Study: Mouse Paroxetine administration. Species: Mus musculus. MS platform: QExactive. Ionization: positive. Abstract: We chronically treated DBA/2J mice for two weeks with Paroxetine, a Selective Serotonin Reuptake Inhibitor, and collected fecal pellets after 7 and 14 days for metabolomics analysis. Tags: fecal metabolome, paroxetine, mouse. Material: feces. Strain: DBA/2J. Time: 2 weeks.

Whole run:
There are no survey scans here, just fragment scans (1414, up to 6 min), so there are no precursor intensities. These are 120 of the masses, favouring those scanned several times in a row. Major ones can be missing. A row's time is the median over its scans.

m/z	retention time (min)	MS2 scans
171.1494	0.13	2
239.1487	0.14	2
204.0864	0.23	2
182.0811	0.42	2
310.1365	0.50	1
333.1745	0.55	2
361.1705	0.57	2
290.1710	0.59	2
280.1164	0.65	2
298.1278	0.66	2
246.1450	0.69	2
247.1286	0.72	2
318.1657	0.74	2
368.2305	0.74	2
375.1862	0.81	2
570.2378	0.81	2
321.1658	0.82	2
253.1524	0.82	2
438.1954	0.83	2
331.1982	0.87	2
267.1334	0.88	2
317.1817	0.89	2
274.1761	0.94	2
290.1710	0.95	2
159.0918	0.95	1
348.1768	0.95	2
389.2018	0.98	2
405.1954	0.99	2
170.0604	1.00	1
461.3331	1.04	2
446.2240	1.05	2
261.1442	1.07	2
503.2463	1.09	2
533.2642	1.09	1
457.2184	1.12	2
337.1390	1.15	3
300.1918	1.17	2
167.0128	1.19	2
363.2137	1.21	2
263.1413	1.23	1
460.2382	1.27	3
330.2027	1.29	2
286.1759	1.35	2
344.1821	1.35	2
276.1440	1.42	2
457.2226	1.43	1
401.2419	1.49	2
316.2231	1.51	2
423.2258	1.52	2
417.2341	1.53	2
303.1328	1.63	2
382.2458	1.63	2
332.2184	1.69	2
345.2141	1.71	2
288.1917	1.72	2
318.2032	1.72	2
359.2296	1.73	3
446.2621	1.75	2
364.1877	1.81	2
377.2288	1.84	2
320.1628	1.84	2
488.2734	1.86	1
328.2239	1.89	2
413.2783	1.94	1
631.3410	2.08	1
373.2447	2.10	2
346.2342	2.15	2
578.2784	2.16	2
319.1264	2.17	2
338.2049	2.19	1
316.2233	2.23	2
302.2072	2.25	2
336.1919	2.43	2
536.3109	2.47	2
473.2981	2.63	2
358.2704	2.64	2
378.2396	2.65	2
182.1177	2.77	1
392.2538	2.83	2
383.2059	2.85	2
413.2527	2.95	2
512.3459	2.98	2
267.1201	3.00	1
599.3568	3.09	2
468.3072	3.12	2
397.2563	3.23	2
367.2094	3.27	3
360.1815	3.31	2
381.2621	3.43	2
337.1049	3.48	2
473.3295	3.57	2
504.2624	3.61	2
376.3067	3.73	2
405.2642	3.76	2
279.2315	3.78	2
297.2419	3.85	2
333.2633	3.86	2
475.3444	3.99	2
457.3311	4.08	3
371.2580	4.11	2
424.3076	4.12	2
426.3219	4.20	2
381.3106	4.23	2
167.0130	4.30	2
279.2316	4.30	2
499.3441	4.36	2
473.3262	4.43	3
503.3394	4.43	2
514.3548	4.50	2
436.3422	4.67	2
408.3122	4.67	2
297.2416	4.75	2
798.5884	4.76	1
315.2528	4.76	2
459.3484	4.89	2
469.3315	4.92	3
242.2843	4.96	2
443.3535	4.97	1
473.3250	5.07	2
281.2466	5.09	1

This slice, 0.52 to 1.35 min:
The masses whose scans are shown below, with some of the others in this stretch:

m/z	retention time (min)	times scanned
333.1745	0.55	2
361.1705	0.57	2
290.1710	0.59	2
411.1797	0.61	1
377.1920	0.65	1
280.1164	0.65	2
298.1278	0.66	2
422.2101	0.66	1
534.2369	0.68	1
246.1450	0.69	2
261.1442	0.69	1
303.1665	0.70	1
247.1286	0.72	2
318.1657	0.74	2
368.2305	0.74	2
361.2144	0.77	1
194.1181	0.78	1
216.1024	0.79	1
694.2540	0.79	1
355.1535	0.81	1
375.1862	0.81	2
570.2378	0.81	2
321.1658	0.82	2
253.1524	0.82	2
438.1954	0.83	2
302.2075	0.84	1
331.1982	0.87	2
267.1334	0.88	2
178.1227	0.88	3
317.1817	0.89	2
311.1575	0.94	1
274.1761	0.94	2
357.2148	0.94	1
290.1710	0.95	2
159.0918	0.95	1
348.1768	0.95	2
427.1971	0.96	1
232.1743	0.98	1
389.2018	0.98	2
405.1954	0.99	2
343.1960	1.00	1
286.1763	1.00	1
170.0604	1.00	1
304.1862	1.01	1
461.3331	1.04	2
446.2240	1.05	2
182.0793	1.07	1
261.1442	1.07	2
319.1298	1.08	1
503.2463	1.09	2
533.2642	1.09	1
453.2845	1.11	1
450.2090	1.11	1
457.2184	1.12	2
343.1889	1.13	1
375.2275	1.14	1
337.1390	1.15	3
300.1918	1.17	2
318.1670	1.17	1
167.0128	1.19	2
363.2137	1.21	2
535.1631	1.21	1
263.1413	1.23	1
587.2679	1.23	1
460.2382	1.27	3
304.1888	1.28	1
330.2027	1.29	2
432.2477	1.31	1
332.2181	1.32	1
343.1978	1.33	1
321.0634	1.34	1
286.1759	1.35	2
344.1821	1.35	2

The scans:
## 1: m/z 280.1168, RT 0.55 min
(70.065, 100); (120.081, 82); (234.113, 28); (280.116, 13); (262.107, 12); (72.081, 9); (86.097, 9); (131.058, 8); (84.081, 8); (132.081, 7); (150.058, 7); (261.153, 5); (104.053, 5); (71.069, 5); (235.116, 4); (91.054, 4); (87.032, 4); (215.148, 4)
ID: The ion is C14H18NO5+. Likely class: Carboxylic acids and derivatives. Possibly formed in the source.
Assigned peaks:
- 280.116 = C14H18NO5+ (precursor)
- 262.107 = C14H16NO4+
- 234.113 = C13H16NO3+
- 132.081 = C9H10N+
- 91.054 = C7H7+
- 86.097 = C5H12N+
- 84.081 = C5H10N+
- 72.081 = C4H10N+
- 70.065 = C4H8N+

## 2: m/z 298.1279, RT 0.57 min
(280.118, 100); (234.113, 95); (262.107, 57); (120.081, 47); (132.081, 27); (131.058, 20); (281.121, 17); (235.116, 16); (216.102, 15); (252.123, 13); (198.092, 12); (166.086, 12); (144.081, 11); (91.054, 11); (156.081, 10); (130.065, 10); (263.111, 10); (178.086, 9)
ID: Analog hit: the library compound | O=CC(NC(Cc1ccccc1)C(=O)O)C(O)C(O)C(O)CO | [M+H]+ | delta -30.0106 | -CH2O. Formula C14H19NO6, [M+H]+. Treat the relationship as a lead only.
Assigned peaks:
- 280.118 = C14H18NO5+
- 262.107 = C14H16NO4+
- 252.123 = C13H18NO4+
- 234.113 = C13H16NO3+
- 216.102 = C13H14NO2+
- 198.092 = C13H12NO+
- 178.086 = C10H12NO2+
- 166.086 = C9H12NO2+
- 156.081 = C11H10N+
- 144.081 = C10H10N+
- 132.081 = C9H10N+
- 130.065 = C9H8N+
- 91.054 = C7H7+

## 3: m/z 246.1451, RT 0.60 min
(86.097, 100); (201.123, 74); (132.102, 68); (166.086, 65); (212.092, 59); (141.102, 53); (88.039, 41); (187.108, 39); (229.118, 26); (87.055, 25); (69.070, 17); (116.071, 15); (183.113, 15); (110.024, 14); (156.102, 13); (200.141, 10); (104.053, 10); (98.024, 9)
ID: Ion C10H20N3O4+, likely [M+H]+ of C10H19N3O4; structure open.
Assigned peaks:
- 229.118 = C10H17N2O4+
- 201.123 = C9H17N2O3+
- 187.108 = C8H15N2O3+
- 183.113 = C9H15N2O2+
- 166.086 = C9H12NO2+
- 156.102 = C8H14NO2+
- 141.102 = C7H13N2O+
- 132.102 = C6H14NO2+
- 116.071 = C5H10NO2+
- 110.024 = C5H4NO2+
- 98.024 = C4H4NO2+
- 88.039 = C3H6NO2+
- 87.055 = C3H7N2O+
- 86.097 = C5H12N+
- 69.070 = C5H9+
Candidates for C10H19N3O4 [M+H]+, with the chance of each:
- Asparaginyl-Isoleucine, CCC(C)C(NC(=O)C(N)CC(N)=O)C(=O)O (0.07)
- Asn-Leu, CC(C)CC(NC(=O)C(N)CC(N)=O)C(=O)O (0.05)
- something else (0.88)

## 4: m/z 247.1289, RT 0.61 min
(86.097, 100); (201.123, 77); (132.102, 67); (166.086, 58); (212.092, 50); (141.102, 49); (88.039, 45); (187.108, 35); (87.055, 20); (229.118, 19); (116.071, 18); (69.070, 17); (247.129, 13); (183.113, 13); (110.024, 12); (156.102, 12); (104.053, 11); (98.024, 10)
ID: aspartylleucine, C10H18N2O5, [M+H]+, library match (level 2). SMILES CC(C)CC(NC(=O)C(N)CC(=O)O)C(=O)O No standard was run, so an isomer is possible.
Assigned peaks:
- 247.129 = C10H19N2O5+ (precursor)
- 229.118 = C10H17N2O4+
- 212.092 = C10H14NO4+
- 201.123 = C9H17N2O3+
- 187.108 = C8H15N2O3+
- 183.113 = C9H15N2O2+
- 166.086 = C9H12NO2+
- 156.102 = C8H14NO2+
- 141.102 = C7H13N2O+
- 132.102 = C6H14NO2+
- 116.071 = C5H10NO2+
- 110.024 = C5H4NO2+
- 98.024 = C4H4NO2+
- 88.039 = C3H6NO2+
- 87.055 = C3H7N2O+
- 86.097 = C5H12N+
- 69.070 = C5H9+

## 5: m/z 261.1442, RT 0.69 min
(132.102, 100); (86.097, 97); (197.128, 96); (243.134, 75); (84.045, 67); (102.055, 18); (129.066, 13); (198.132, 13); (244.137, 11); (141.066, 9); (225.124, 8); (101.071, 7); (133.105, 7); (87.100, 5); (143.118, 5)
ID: Ion C11H21N2O5+, likely [M+H]+ of C11H20N2O5; structure open.
Assigned peaks:
- 243.134 = C11H19N2O4+
- 225.124 = C11H17N2O3+
- 197.128 = C10H17N2O2+
- 143.118 = C7H15N2O+
- 141.066 = C6H9N2O2+
- 132.102 = C6H14NO2+
- 129.066 = C5H9N2O2+
- 102.055 = C4H8NO2+
- 101.071 = C4H9N2O+
- 86.097 = C5H12N+
- 84.045 = C4H6NO+
Candidates for C11H20N2O5 [M+H]+, with the chance of each:
- glutamylisoleucine, CCC(C)C(NC(=O)C(N)CCC(=O)O)C(=O)O (0.43)
- Glu-Leu, CC(C)CC(NC(=O)C(N)CCC(=O)O)C(=O)O (0.03)
- gamma-Glu-Ile, CCC(C)C(NC(=O)CCC(N)C(=O)O)C(=O)O (0.03)
- something else (0.51)

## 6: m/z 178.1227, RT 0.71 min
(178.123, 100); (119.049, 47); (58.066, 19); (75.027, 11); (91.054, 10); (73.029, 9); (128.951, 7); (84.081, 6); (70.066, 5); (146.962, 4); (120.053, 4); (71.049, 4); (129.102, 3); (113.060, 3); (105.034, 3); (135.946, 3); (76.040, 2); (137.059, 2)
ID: Ion C11H16NO+, likely [M+H]+ of C11H15NO; structure open.
Assigned peaks:
- 178.123 = C11H16NO+ (precursor)
- 119.049 = C8H7O+
- 105.034 = C7H5O+
- 91.054 = C7H7+
- 84.081 = C5H10N+
- 71.049 = C4H7O+
- 70.066 = C4H8N+
- 58.066 = C3H8N+

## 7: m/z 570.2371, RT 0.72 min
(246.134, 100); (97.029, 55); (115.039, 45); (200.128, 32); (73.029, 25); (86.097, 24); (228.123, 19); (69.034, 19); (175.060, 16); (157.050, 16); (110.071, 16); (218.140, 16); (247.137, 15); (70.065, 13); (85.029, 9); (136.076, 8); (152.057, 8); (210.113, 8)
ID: Ion C23H40NO15+, likely [M+H]+ of C23H39NO15; structure open.
Assigned peaks:
- 246.134 = C11H20NO5+
- 228.123 = C11H18NO4+
- 218.140 = C10H20NO4+
- 210.113 = C11H16NO3+
- 200.128 = C10H18NO3+
- 175.060 = C7H11O5+
- 157.050 = C7H9O4+
- 152.057 = C4H10NO5+
- 136.076 = C8H10NO+
- 115.039 = C5H7O3+
- 97.029 = C5H5O2+
- 86.097 = C5H12N+
- 85.029 = C4H5O2+
- 73.029 = C3H5O2+
- 70.065 = C4H8N+
- 69.034 = C4H5O+

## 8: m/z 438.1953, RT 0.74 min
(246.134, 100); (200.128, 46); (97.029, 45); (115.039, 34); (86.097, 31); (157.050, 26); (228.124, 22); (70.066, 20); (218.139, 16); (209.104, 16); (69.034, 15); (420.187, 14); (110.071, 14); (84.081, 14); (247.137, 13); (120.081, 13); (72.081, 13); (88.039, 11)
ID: Mass differences fit H2O to 420.187. Ranked ion formulas (unconfirmed): C18H32NO11+ 0.64; C22H32NO6S+ 0.35. Under C18H32NO11+: fragments: 420.187 C18H30NO10+, 246.134 C11H20NO5+, 228.124 C11H18NO4+, 218.139 C10H20NO4+, 200.128 C10H18NO3+, 157.050 C7H9O4+, 115.039 C5H7O3+, 97.029 C5H5O2+, 88.039 C3H6NO2+, 86.097 C5H12N+, 84.081 C5H10N+, 72.081 C4H10N+, 70.066 C4H8N+, 69.034 C4H5O+. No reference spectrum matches.

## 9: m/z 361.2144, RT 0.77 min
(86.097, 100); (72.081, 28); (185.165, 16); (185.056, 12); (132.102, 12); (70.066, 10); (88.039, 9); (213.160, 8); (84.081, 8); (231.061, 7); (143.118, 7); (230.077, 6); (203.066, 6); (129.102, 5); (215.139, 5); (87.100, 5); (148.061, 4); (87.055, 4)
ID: By mass alone: 88.039 C3H6NO2+, 86.097 C5H12N+, 84.081 C5H10N+, 72.081 C4H10N+, 70.066 C4H8N+. No formula scored well. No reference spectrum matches.

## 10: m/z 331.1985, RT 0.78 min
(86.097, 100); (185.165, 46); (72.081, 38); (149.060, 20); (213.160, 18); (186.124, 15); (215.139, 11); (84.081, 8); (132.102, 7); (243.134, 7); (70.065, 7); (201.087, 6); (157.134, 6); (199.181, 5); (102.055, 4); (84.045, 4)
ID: Ion C14H27N4O5+, likely [M+H]+ of C14H26N4O5; structure open.
Assigned peaks:
- 243.134 = C11H19N2O4+
- 215.139 = C10H19N2O3+
- 213.160 = C11H21N2O2+
- 201.087 = C8H13N2O4+
- 199.181 = C11H23N2O+
- 186.124 = C8H16N3O2+
- 185.165 = C10H21N2O+
- 157.134 = C8H17N2O+
- 149.060 = C9H9O2+
- 132.102 = C6H14NO2+
- 102.055 = C4H8NO2+
- 86.097 = C5H12N+
- 84.081 = C5H10N+
- 84.045 = C4H6NO+
- 72.081 = C4H10N+
- 70.065 = C4H8N+

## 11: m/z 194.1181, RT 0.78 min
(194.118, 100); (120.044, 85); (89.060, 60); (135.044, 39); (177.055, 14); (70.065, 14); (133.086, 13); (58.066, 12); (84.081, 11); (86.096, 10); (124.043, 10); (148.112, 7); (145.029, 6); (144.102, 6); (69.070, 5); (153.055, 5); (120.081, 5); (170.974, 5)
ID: The ion is C11H16NO2+.
Assigned peaks:
- 194.118 = C11H16NO2+ (precursor)
- 148.112 = C10H14N+
- 144.102 = C7H14NO2+
- 135.044 = C8H7O2+
- 120.044 = C7H6NO+
- 86.096 = C5H12N+
- 84.081 = C5H10N+
- 70.065 = C4H8N+
- 69.070 = C5H9+
- 58.066 = C3H8N+
Candidates for C11H16NO2 [M]+, with the chance of each:
- (4-carboxyphenyl)methyl-trimethylazanium, C[N+](C)(C)Cc1ccc(C(=O)O)cc1 (0.10)
- something else (0.90)

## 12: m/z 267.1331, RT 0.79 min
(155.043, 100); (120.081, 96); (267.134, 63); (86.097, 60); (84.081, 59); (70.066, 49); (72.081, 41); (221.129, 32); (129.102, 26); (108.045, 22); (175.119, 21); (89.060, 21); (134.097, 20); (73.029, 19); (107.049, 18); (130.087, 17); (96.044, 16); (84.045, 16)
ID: Tentative composition C13H19N2O4+.
Assigned peaks:
- 267.134 = C13H19N2O4+ (precursor)
- 221.129 = C12H17N2O2+
- 134.097 = C9H12N+
- 130.087 = C6H12NO2+
- 129.102 = C6H13N2O+
- 108.045 = C6H6NO+
- 107.049 = C7H7O+
- 96.044 = C5H6NO+
- 89.060 = C4H9O2+
- 86.097 = C5H12N+
- 84.081 = C5H10N+
- 84.045 = C4H6NO+
- 73.029 = C3H5O2+
- 72.081 = C4H10N+
- 70.066 = C4H8N+

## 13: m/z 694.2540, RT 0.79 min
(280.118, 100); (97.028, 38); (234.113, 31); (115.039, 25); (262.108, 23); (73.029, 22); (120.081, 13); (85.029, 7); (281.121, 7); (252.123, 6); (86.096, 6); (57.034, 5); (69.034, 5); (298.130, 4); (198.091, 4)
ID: By mass alone: 115.039 C5H7O3+, 86.096 C5H12N+, 85.029 C4H5O2+, 73.029 C3H5O2+, 69.034 C4H5O+, 57.034 C3H5O+. Ranked ion formulas (unconfirmed): C29H44NO18+ 0.45. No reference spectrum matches.

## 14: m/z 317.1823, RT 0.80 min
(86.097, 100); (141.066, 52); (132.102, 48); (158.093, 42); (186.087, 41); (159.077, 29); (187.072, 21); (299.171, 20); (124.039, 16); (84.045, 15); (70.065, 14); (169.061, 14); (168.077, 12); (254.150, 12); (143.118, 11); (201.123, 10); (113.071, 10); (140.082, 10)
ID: Ion C13H25N4O5+, likely [M+H]+ of C13H24N4O5; structure open. Likely class: Polypeptides.
Assigned peaks:
- 299.171 = C13H23N4O4+
- 254.150 = C12H20N3O3+
- 201.123 = C9H17N2O3+
- 187.072 = C7H11N2O4+
- 186.087 = C7H12N3O3+
- 169.061 = C7H9N2O3+
- 168.077 = C7H10N3O2+
- 159.077 = C6H11N2O3+
- 158.093 = C6H12N3O2+
- 143.118 = C7H15N2O+
- 141.066 = C6H9N2O2+
- 140.082 = C6H10N3O+
- 132.102 = C6H14NO2+
- 124.039 = C6H6NO2+
- 113.071 = C5H9N2O+
- 86.097 = C5H12N+
- 84.045 = C4H6NO+
- 70.065 = C4H8N+
Candidates for C13H24N4O5 [M+H]+, with the chance of each:
- Asn-Ala-Ile, CCC(C)C(NC(=O)C(C)NC(=O)C(N)CC(N)=O)C(=O)O (0.11)
- Asn-Ala-Leu, CC(C)CC(NC(=O)C(C)NC(=O)C(N)CC(N)=O)C(=O)O (0.11)
- something else (0.78)

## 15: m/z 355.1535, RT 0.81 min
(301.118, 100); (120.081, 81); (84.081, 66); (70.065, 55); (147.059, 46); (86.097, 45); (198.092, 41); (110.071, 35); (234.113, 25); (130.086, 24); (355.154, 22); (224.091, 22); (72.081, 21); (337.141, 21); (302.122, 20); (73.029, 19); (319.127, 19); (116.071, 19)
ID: By mass alone: 116.071 C5H10NO2+, 86.097 C5H12N+, 84.081 C5H10N+, 73.029 C3H5O2+, 72.081 C4H10N+, 70.065 C4H8N+. Ranked ion formulas (unconfirmed): C15H24N4O4P+ 0.13. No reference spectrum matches.

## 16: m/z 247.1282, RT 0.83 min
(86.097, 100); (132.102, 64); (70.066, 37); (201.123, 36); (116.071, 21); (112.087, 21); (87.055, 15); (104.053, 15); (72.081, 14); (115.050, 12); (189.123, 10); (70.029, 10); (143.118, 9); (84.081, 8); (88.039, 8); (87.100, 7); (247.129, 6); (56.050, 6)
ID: Ion C10H19N2O5+, likely [M+H]+ of C10H18N2O5; structure open. Likely class: Carboxylic acids and derivatives.
Assigned peaks:
- 247.129 = C10H19N2O5+ (precursor)
- 201.123 = C9H17N2O3+
- 189.123 = C8H17N2O3+
- 143.118 = C7H15N2O+
- 132.102 = C6H14NO2+
- 116.071 = C5H10NO2+
- 115.050 = C4H7N2O2+
- 88.039 = C3H6NO2+
- 87.055 = C3H7N2O+
- 86.097 = C5H12N+
- 84.081 = C5H10N+
- 72.081 = C4H10N+
- 70.066 = C4H8N+
- 70.029 = C3H4NO+
- 56.050 = C3H6N+

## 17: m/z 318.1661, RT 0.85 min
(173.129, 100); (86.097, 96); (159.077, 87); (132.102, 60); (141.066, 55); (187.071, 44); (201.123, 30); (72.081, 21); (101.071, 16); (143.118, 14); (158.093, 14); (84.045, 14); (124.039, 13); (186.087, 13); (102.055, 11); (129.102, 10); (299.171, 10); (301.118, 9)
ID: Ion C13H24N3O6+, likely [M+H]+ of C13H23N3O6; structure open.
Assigned peaks:
- 201.123 = C9H17N2O3+
- 187.071 = C7H11N2O4+
- 186.087 = C7H12N3O3+
- 173.129 = C8H17N2O2+
- 159.077 = C6H11N2O3+
- 158.093 = C6H12N3O2+
- 143.118 = C7H15N2O+
- 141.066 = C6H9N2O2+
- 132.102 = C6H14NO2+
- 129.102 = C6H13N2O+
- 124.039 = C6H6NO2+
- 102.055 = C4H8NO2+
- 101.071 = C4H9N2O+
- 86.097 = C5H12N+
- 84.045 = C4H6NO+
- 72.081 = C4H10N+

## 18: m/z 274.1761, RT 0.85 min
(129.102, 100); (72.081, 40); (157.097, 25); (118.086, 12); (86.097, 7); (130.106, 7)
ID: Ion C12H24N3O4+, likely [M+H]+ of C12H23N3O4; structure open.
Assigned peaks:
- 157.097 = C7H13N2O2+
- 129.102 = C6H13N2O+
- 118.086 = C5H12NO2+
- 86.097 = C5H12N+
- 72.081 = C4H10N+
Candidates for C12H23N3O4 [M+H]+, with the chance of each:
- Gly-Val-Val, CC(C)C(NC(=O)C(NC(=O)CN)C(C)C)C(=O)O (0.45)
- Val-Gly-Val, CC(C)C(N)C(=O)NCC(=O)NC(C(=O)O)C(C)C (0.05)
- something else (0.50)

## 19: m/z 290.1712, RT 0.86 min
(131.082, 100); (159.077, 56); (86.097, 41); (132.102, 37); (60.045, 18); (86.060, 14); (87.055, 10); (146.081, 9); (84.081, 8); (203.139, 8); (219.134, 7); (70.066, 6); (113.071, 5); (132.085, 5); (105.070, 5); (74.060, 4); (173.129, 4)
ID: Ion C12H24N3O5+, likely [M+H]+ of C12H23N3O5; structure open. Likely class: Carboxylic acids and derivatives.
Assigned peaks:
- 219.134 = C9H19N2O4+
- 203.139 = C9H19N2O3+
- 173.129 = C8H17N2O2+
- 159.077 = C6H11N2O3+
- 146.081 = C6H12NO3+
- 132.102 = C6H14NO2+
- 131.082 = C5H11N2O2+
- 113.071 = C5H9N2O+
- 105.070 = C8H9+
- 87.055 = C3H7N2O+
- 86.097 = C5H12N+
- 86.060 = C4H8NO+
- 84.081 = C5H10N+
- 74.060 = C3H8NO+
- 70.066 = C4H8N+
- 60.045 = C2H6NO+
Candidates for C12H23N3O5 [M+H]+, with the chance of each:
- Gly-Thr-Leu, CC(C)CC(NC(=O)C(NC(=O)CN)C(C)O)C(=O)O (0.14)
- Gly-Thr-Ile, CCC(C)C(NC(=O)C(NC(=O)CN)C(C)O)C(=O)O (0.03)
- something else (0.83)

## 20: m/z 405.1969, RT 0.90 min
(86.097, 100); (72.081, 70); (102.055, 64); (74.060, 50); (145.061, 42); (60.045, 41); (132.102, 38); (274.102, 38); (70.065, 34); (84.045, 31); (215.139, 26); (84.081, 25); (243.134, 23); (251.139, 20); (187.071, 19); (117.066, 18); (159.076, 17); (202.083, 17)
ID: Ion C16H29N4O8+, likely [M+H]+ of C16H28N4O8; structure open.
Assigned peaks:
- 274.102 = C10H16N3O6+
- 251.139 = C13H19N2O3+
- 243.134 = C11H19N2O4+
- 215.139 = C10H19N2O3+
- 202.083 = C7H12N3O4+
- 187.071 = C7H11N2O4+
- 159.076 = C6H11N2O3+
- 145.061 = C5H9N2O3+
- 132.102 = C6H14NO2+
- 117.066 = C4H9N2O2+
- 102.055 = C4H8NO2+
- 86.097 = C5H12N+
- 84.081 = C5H10N+
- 84.045 = C4H6NO+
- 74.060 = C3H8NO+
- 72.081 = C4H10N+
- 70.065 = C4H8N+
- 60.045 = C2H6NO+

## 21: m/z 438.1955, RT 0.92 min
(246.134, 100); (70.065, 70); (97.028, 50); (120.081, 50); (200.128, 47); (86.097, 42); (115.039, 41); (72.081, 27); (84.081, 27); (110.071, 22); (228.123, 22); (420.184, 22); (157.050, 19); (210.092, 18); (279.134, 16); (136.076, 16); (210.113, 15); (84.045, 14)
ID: Precursor ion composition C18H32NO11+; no structure assigned.
Assigned peaks:
- 420.184 = C18H30NO10+
- 246.134 = C11H20NO5+
- 228.123 = C11H18NO4+
- 210.113 = C11H16NO3+
- 210.092 = C14H12NO+
- 200.128 = C10H18NO3+
- 157.050 = C7H9O4+
- 136.076 = C8H10NO+
- 115.039 = C5H7O3+
- 97.028 = C5H5O2+
- 86.097 = C5H12N+
- 84.081 = C5H10N+
- 84.045 = C4H6NO+
- 72.081 = C4H10N+
- 70.065 = C4H8N+

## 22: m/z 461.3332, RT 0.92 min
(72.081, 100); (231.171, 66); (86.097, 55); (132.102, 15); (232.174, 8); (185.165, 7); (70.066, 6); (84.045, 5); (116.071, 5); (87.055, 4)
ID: The ion is C22H45N4O6+.
Assigned peaks:
- 231.171 = C11H23N2O3+
- 185.165 = C10H21N2O+
- 132.102 = C6H14NO2+
- 116.071 = C5H10NO2+
- 87.055 = C3H7N2O+
- 86.097 = C5H12N+
- 84.045 = C4H6NO+
- 72.081 = C4H10N+
- 70.066 = C4H8N+

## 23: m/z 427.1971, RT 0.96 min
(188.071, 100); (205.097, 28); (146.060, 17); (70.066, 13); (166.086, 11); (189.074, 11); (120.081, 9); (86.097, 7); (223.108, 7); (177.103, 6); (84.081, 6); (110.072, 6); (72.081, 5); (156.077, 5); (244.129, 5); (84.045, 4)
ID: By mass alone: 86.097 C5H12N+, 84.081 C5H10N+, 70.066 C4H8N+. Ranked ion formulas (unconfirmed): C22H27N4O5+ 0.34. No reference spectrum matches.

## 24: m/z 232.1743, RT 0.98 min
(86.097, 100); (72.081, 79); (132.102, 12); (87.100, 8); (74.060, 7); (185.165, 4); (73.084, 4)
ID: By mass alone: 86.097 C5H12N+, 74.060 C3H8NO+, 72.081 C4H10N+. Ranked ion formulas (unconfirmed): C12H26NOS+ 0.23. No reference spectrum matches.

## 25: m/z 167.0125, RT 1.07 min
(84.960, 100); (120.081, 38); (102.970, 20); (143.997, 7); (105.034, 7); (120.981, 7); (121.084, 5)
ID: Likely calcium adduct ion: CaC5H7N2O2+.

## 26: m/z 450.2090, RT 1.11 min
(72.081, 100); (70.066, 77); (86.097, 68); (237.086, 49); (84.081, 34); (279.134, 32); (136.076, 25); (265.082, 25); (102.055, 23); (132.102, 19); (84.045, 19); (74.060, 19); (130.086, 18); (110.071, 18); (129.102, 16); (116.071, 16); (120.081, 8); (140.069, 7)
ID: By mass alone: 116.071 C5H10NO2+, 102.055 C4H8NO2+, 86.097 C5H12N+, 84.081 C5H10N+, 84.045 C4H6NO+, 74.060 C3H8NO+, 72.081 C4H10N+, 70.066 C4H8N+. No formula scored well. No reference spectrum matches.

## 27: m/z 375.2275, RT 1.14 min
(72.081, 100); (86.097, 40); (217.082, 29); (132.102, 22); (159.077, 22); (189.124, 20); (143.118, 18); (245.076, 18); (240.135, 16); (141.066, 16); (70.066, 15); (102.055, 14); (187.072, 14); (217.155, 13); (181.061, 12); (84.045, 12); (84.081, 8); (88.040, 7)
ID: By mass alone: 141.066 C6H9N2O2+, 102.055 C4H8NO2+, 88.040 C3H6NO2+, 86.097 C5H12N+, 84.081 C5H10N+, 84.045 C4H6NO+, 72.081 C4H10N+, 70.066 C4H8N+. Ranked ion formulas (unconfirmed): C21H31N2O4+ 0.27. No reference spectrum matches.

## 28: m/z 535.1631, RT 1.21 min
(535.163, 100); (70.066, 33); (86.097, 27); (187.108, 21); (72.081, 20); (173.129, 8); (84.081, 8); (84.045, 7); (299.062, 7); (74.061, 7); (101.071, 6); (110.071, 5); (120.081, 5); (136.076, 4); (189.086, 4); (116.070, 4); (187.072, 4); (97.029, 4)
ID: By mass alone: 116.070 C5H10NO2+, 101.071 C4H9N2O+, 86.097 C5H12N+, 84.081 C5H10N+, 84.045 C4H6NO+, 74.061 C3H8NO+, 72.081 C4H10N+, 70.066 C4H8N+. No formula scored well. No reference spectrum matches.

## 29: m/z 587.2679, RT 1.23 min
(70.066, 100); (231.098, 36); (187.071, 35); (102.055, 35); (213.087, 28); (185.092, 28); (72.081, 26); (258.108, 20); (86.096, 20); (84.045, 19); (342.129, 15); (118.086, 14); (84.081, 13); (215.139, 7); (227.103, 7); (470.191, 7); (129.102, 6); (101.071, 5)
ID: By mass alone: 118.086 C5H12NO2+, 102.055 C4H8NO2+, 101.071 C4H9N2O+, 86.096 C5H12N+, 84.081 C5H10N+, 84.045 C4H6NO+, 72.081 C4H10N+, 70.066 C4H8N+. No formula scored well. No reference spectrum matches.

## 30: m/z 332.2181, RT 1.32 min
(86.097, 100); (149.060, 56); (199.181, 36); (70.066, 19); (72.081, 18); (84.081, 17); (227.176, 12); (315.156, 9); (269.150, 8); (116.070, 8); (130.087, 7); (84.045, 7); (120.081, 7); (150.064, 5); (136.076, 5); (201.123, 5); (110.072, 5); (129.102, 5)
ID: Ion C15H30N3O5+, likely [M+H]+ of C15H29N3O5; structure open.
Assigned peaks:
- 269.150 = C13H21N2O4+
- 227.176 = C12H23N2O2+
- 201.123 = C9H17N2O3+
- 199.181 = C11H23N2O+
- 149.060 = C9H9O2+
- 136.076 = C8H10NO+
- 130.087 = C6H12NO2+
- 129.102 = C6H13N2O+
- 116.070 = C5H10NO2+
- 110.072 = C5H8N3+
- 86.097 = C5H12N+
- 84.081 = C5H10N+
- 84.045 = C4H6NO+
- 72.081 = C4H10N+
- 70.066 = C4H8N+
Candidates for C15H29N3O5 [M+H]+, with the chance of each:
- Leu-Leu-Ser, CC(C)CC(N)C(=O)NC(CC(C)C)C(=O)NC(CO)C(=O)O (0.15)
- Ile-Leu-Ser, CCC(C)C(N)C(=O)NC(CC(C)C)C(=O)NC(CO)C(=O)O (0.07)
- Leu-Ile-Ser, CCC(C)C(NC(=O)C(N)CC(C)C)C(=O)NC(CO)C(=O)O (0.06)
- something else (0.72)

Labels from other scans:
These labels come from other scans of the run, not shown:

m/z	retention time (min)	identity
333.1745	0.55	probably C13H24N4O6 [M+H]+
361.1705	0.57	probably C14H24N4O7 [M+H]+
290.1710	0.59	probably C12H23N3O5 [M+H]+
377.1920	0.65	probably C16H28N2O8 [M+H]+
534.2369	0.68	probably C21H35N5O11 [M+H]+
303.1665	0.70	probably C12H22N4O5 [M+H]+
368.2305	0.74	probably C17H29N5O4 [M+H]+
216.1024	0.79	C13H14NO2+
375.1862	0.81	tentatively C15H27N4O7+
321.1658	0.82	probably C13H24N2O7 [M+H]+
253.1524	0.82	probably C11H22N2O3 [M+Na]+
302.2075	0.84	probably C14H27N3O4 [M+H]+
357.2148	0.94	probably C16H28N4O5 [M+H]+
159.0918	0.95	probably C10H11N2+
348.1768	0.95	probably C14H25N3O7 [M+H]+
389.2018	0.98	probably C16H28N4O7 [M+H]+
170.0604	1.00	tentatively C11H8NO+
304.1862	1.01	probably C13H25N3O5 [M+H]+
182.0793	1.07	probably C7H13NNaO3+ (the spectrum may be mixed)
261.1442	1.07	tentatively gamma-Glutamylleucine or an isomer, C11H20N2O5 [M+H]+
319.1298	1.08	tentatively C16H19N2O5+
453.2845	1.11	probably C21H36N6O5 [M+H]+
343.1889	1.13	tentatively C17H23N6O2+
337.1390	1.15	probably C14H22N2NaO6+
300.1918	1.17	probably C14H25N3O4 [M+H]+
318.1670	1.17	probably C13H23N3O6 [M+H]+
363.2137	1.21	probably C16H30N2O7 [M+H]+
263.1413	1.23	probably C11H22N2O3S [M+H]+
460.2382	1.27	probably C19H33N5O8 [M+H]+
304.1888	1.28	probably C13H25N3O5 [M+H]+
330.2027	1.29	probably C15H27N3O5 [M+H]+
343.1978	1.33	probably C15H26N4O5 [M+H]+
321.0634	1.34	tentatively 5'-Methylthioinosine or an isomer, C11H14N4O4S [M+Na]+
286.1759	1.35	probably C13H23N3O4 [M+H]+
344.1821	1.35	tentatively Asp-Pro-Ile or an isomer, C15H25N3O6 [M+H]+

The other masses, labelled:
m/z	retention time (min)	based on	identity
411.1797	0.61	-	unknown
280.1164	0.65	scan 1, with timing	probably [M+H-H2O]+ of the molecule that gives 298.1278 (C14H19NO6)
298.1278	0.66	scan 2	probably C14H19NO6 [M+H]+
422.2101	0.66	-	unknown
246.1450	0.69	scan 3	probably C10H19N3O4 [M+H]+
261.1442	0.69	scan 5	probably C11H20N2O5 [M+H]+
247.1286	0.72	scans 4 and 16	putatively aspartylleucine or an isomer, C10H18N2O5 [M+H]+
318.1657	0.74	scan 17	probably C13H23N3O6 [M+H]+
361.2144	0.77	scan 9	unknown
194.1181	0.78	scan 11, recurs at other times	C11H16NO2+ (perhaps background, or a peak's tail)
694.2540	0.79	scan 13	unknown
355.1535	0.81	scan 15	unknown
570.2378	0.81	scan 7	probably C23H39NO15 [M+H]+
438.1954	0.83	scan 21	C18H32NO11+
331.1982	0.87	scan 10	probably C14H26N4O5 [M+H]+
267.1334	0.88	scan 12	tentatively C13H19N2O4+
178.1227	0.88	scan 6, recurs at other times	probably C11H15NO [M+H]+ (perhaps background, or a peak's tail)
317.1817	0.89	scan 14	probably C13H24N4O5 [M+H]+
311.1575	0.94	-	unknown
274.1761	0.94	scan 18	probably C12H23N3O4 [M+H]+
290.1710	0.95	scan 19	probably C12H23N3O5 [M+H]+
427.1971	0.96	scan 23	unknown
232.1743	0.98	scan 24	unknown
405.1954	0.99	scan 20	probably C16H28N4O8 [M+H]+
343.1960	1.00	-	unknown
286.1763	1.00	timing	probably [M+H-H2O]+ of the molecule that gives 304.1862 (C13H25N3O5)
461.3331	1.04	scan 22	C22H45N4O6+
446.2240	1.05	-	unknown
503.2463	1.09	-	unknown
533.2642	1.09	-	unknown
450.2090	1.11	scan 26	unknown
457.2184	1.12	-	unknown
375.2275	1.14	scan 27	unknown
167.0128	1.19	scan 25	probably a calcium adduct ion
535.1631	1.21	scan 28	unknown
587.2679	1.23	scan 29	unknown
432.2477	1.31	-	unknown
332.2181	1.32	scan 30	probably C15H29N3O5 [M+H]+

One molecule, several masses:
- At 0.66 min, 2 masses probably come from one molecule, C14H19NO6: 298.1278 [M+H]+ and 280.1164 [M+H-H2O]+.
- At 1.01 min, 2 masses probably come from one molecule, C13H25N3O5: 304.1862 [M+H]+ and 286.1763 [M+H-H2O]+.